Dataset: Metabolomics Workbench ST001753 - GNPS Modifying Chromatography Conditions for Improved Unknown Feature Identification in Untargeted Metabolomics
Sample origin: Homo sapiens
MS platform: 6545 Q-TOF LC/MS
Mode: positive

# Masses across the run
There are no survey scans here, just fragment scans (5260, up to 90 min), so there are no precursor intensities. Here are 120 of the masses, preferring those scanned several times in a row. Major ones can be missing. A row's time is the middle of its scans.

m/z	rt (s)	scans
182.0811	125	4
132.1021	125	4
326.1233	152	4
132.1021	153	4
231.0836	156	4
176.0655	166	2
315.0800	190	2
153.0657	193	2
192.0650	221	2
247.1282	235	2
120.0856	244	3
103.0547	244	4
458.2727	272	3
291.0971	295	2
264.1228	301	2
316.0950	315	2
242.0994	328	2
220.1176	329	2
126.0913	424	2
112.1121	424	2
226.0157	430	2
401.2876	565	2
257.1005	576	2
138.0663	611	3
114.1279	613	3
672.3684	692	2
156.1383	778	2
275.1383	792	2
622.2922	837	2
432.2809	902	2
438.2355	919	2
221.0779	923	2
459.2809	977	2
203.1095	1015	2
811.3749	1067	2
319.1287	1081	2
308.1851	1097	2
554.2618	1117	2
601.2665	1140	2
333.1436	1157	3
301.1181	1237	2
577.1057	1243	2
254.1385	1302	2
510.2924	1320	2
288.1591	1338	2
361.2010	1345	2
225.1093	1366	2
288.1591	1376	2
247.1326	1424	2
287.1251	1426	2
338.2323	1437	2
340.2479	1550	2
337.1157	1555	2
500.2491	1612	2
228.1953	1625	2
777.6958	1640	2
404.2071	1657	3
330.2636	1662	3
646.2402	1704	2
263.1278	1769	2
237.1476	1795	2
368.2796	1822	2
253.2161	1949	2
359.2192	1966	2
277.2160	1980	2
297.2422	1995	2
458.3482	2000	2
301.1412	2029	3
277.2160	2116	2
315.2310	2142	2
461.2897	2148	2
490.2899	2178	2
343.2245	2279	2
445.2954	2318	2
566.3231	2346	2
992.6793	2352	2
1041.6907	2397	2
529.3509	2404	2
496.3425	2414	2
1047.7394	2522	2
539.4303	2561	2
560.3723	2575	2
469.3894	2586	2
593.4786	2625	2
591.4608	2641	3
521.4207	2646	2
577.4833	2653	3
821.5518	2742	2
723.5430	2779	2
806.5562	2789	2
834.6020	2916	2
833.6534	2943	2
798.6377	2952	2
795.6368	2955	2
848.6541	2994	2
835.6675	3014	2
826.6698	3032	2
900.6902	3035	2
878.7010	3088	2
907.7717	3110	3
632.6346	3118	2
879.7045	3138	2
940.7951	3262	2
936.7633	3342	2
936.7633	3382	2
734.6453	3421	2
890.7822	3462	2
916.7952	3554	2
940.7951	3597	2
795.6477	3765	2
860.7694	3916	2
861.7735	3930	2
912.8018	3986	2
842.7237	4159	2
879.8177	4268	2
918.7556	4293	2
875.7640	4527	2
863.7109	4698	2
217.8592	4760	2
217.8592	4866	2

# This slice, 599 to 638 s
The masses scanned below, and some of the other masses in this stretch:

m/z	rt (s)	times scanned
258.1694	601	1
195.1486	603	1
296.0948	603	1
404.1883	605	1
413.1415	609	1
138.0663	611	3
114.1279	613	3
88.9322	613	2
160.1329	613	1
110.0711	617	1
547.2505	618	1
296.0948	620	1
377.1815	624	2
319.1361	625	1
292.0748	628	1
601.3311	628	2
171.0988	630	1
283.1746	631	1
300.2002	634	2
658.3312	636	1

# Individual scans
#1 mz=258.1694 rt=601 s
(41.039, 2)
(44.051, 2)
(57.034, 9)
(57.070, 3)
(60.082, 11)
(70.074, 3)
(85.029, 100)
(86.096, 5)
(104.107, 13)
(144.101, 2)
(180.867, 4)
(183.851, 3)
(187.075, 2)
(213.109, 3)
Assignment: Ion formula C13H24NO4+; adduct and structure open. (p = 1.00).
Fragment ions: m/z 57.034 C3H5O+; m/z 60.082 C3H10N+; m/z 85.029 C4H5O2+; m/z 86.096 C5H12N+; m/z 104.107 C5H14NO+

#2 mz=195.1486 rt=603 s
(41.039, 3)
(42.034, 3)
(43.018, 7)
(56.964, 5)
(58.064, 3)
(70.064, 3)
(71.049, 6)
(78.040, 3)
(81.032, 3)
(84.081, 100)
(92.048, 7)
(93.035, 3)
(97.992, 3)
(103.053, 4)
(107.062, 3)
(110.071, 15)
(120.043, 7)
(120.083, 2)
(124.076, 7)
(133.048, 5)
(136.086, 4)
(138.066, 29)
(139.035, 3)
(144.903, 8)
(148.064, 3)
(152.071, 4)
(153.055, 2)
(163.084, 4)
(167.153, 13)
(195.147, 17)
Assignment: Tentative composition C11H19N2O+. The call may need more than this one scan. (p = 0.83).
Fragment ions: m/z 43.018 C2H3O+; m/z 71.049 C4H7O+; m/z 84.081 C5H10N+; m/z 124.076 C7H10NO+; m/z 167.153 C10H19N2+; m/z 195.147 C11H19N2O+ precursor

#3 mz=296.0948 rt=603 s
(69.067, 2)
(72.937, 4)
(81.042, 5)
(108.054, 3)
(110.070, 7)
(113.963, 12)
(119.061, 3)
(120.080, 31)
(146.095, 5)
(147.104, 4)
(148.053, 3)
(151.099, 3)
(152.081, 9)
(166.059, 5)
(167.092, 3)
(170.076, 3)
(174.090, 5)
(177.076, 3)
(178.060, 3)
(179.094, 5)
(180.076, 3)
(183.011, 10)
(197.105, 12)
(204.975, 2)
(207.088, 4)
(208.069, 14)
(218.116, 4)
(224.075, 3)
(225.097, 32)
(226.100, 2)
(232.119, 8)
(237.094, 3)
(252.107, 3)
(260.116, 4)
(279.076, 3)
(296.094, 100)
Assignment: Small ions: 120.080 C8H10N+. Possible markers: 120.080 (phenylalanine immonium). Formula: undetermined. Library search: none.

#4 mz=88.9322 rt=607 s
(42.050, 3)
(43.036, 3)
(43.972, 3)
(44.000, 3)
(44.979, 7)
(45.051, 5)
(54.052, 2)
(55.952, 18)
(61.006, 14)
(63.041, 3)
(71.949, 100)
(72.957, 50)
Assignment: Likely inorganic or metal-containing ion. (p = 0.80)

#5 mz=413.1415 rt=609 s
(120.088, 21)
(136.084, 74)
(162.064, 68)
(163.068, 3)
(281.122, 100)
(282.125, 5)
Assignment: Formula: undetermined. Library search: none.

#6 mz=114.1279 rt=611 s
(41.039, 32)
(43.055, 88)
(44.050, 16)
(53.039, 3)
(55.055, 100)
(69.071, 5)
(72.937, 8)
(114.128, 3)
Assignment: Ion C7H16N+, likely [M+H]+ of C7H15N; structure open. (p = 0.94).
Fragment ions: m/z 41.039 C3H5+; m/z 43.055 C3H7+; m/z 44.050 C2H6N+; m/z 55.055 C4H7+; m/z 69.071 C5H9+; m/z 114.128 C7H16N+ precursor

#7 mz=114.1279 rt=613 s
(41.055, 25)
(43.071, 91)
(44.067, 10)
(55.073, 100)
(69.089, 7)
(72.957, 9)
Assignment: Tentative composition C7H16N+. Much of the strong signal is not assigned to this ion.

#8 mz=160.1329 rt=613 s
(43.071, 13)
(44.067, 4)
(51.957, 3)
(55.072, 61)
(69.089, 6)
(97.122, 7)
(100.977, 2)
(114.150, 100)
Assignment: Ion formula C8H18NO2+; adduct and structure open. Much of the strong signal is not assigned to this ion.

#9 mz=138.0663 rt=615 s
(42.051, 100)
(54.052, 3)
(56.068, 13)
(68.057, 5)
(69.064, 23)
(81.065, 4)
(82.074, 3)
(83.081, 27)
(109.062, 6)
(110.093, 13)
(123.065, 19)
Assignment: Ion formula C6H8N3O+; adduct and structure open. This scan alone may not settle the call. Much of the strong signal is not assigned to this ion.

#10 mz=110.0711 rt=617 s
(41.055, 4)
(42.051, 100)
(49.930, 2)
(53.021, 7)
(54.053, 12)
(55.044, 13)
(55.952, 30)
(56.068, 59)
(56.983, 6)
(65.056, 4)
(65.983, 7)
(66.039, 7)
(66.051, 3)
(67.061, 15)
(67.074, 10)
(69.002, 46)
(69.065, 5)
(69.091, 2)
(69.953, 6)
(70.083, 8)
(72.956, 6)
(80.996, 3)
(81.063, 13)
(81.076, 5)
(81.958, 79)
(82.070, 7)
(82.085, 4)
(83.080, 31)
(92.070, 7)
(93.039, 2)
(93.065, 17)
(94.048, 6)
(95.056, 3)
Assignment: Tentative composition C5H8N3+. Much of the strong signal is not assigned to this ion.

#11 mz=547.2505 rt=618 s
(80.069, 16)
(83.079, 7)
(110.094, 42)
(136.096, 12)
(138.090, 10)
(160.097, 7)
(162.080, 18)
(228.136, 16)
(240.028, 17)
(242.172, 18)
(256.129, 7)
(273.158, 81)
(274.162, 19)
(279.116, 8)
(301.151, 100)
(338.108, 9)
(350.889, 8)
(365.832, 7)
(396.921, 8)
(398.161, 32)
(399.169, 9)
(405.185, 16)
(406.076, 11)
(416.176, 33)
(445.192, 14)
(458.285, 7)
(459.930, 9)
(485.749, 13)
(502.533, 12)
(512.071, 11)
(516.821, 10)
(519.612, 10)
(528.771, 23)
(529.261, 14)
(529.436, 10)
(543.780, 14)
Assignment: Small ions: 160.097 C7H14NO3+, 136.096 C5H14NO3+. Formula: undetermined. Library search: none.

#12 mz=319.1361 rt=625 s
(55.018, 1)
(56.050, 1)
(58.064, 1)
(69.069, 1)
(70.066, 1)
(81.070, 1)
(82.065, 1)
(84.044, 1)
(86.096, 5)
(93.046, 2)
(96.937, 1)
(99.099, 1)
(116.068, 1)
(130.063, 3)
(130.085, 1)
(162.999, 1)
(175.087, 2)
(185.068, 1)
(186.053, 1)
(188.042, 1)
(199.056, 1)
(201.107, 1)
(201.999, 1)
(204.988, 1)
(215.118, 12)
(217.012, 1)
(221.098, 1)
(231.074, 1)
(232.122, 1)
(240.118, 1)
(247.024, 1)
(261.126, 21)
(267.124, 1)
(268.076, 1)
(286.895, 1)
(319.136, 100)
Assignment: Small ions: 86.096 C5H12N+, 84.044 C4H6NO+, 82.065 C5H8N+, 69.069 C5H9+, 55.018 C3H3O+. Possible markers: 86.096 (leucine or isoleucine immonium). Formula: undetermined. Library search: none.

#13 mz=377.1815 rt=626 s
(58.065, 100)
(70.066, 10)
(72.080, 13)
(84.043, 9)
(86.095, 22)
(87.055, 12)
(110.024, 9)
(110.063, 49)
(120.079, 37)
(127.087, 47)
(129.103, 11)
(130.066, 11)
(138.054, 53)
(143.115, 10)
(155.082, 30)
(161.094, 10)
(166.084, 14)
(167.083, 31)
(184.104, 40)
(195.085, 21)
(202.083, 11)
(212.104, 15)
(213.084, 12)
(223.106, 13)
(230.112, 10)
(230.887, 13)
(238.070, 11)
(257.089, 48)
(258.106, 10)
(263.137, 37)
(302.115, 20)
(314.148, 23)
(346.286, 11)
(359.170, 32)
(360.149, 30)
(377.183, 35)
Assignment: Ion C18H25N4O5+, likely [M+H]+ of C18H24N4O5; structure open. (p = 0.82).
Fragment ions: m/z 58.065 C3H8N+; m/z 70.066 C4H8N+; m/z 72.080 C4H10N+; m/z 87.055 C3H7N2O+; m/z 110.024 C5H4NO2+; m/z 127.087 C6H11N2O+; m/z 138.054 C7H8NO2+; m/z 155.082 C7H11N2O2+; m/z 202.083 C7H12N3O4+; m/z 223.106 C11H15N2O3+; m/z 230.112 C9H16N3O4+; m/z 238.070 C11H12NO5+; m/z 263.137 C14H19N2O3+; m/z 314.148 C17H20N3O3+; m/z 359.170 C18H23N4O4+; m/z 377.183 C18H25N4O5+ precursor

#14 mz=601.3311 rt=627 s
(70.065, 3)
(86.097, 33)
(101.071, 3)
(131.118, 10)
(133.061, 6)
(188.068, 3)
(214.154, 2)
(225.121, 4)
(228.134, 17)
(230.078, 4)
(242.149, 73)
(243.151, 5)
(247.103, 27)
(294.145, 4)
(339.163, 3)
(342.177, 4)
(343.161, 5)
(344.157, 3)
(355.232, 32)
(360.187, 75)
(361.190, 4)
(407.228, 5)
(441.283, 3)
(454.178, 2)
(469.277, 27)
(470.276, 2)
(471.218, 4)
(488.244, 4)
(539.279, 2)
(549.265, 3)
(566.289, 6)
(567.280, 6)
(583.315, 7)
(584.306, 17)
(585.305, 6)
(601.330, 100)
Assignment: Ion C25H45N8O9+, likely [M+H]+ of C25H44N8O9; structure open. (p = 0.99).
Fragment ions: m/z 70.065 C4H8N+; m/z 86.097 C5H12N+; m/z 131.118 C6H15N2O+; m/z 133.061 C4H9N2O3+; m/z 228.134 C10H18N3O3+; m/z 242.149 C11H20N3O3+; m/z 247.103 C8H15N4O5+; m/z 343.161 C14H23N4O6+; m/z 360.187 C14H26N5O6+; m/z 471.218 C19H31N6O8+; m/z 488.244 C19H34N7O8+; m/z 601.330 C25H45N8O9+ precursor

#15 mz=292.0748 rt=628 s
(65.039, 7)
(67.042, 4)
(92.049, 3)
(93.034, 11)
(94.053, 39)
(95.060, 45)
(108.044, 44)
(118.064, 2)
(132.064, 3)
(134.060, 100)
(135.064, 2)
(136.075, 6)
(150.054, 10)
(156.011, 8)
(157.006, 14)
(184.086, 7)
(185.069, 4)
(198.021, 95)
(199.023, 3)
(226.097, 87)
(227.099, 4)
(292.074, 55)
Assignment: [M+H]+ of C13H13N3O3S, probably CC(=O)Nc1ccc(S(=O)(=O)Nc2ccccn2)cc1. (p = 0.82).
Ranked candidates for C13H13N3O3S [M+H]+: CC(=O)Nc1ccc(S(=O)(=O)Nc2ccccn2)cc1 (82%); other (18%)
Fragment ions: m/z 65.039 C5H5+; m/z 94.053 C5H6N2+•; m/z 95.060 C5H7N2+; m/z 108.044 C6H6NO+; m/z 134.060 C8H8NO+; m/z 136.075 C8H10NO+; m/z 150.054 C8H8NO2+; m/z 156.011 C6H6NO2S+; m/z 157.006 C5H5N2O2S+; m/z 184.086 C11H10N3+; m/z 198.021 C8H8NO3S+; m/z 226.097 C13H12N3O+; m/z 292.074 C13H14N3O3S+ precursor

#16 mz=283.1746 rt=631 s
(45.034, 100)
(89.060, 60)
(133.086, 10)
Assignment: C12H26O7, seen as [M+H]+; assigned to Hexaethylene glycol, OCCOCCOCCOCCOCCOCCO. (p = 0.96). Class: Organooxygen compounds.
Ranked candidates for C12H26O7 [M+H]+: Hexaethylene glycol, OCCOCCOCCOCCOCCOCCO (96%); other (4%)
Fragment ions: m/z 45.034 C2H5O+; m/z 89.060 C4H9O2+; m/z 133.086 C6H13O3+

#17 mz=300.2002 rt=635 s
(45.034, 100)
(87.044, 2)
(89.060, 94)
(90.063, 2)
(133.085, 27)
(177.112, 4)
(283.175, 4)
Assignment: Comes out with scan 16, and together they fit one molecule, C12H26O7, as [M+H]+ there and [M+NH4]+ here. C12H26O7, seen as [M+NH4]+; assigned to Hexaethylene glycol, OCCOCCOCCOCCOCCOCCO. (p = 0.91).
Ranked candidates for C12H26O7 [M+NH4]+: Hexaethylene glycol, OCCOCCOCCOCCOCCOCCO (91%); other (9%)
Fragment ions: m/z 45.034 C2H5O+; m/z 89.060 C4H9O2+; m/z 133.085 C6H13O3+

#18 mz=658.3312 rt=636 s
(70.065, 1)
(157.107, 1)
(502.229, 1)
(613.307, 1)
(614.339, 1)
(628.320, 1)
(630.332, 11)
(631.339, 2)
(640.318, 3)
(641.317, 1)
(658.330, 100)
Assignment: Mass differences fit H2O to 640.318, CH2O to 628.320. Small ions: 70.065 C4H8N+. Formula: undetermined. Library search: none.

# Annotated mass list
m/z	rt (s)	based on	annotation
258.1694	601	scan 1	C13H24NO4+
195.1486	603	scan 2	tentatively C11H19N2O+
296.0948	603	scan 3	unknown
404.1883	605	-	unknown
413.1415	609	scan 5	unknown
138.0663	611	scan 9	probably C6H8N3O+ (the spectrum may be mixed)
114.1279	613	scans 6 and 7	probably C7H15N [M+H]+
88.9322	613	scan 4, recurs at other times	probably an inorganic or metal-containing ion (perhaps background, or a peak's tail)
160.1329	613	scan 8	probably C8H18NO2+ (the spectrum may be mixed)
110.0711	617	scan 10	tentatively C5H8N3+ (the spectrum may be mixed)
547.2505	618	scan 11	unknown
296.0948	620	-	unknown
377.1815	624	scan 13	probably C18H24N4O5 [M+H]+
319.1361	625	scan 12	unknown
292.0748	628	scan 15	likely CC(=O)Nc1ccc(S(=O)(=O)Nc2ccccn2)cc1, C13H13N3O3S [M+H]+
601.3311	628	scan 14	probably C25H44N8O9 [M+H]+
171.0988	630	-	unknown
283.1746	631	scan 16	Hexaethylene glycol, C12H26O7 [M+H]+, usually a lab contaminant
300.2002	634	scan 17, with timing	probably [M+NH4]+ of the molecule that gives 283.1746 (Hexaethylene glycol), usually a lab contaminant
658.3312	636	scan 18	unknown

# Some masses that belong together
- At 631 s, 2 masses probably come from one molecule, Hexaethylene glycol (C12H26O7), usually a lab contaminant: 283.1746 [M+H]+ and 300.2002 [M+NH4]+.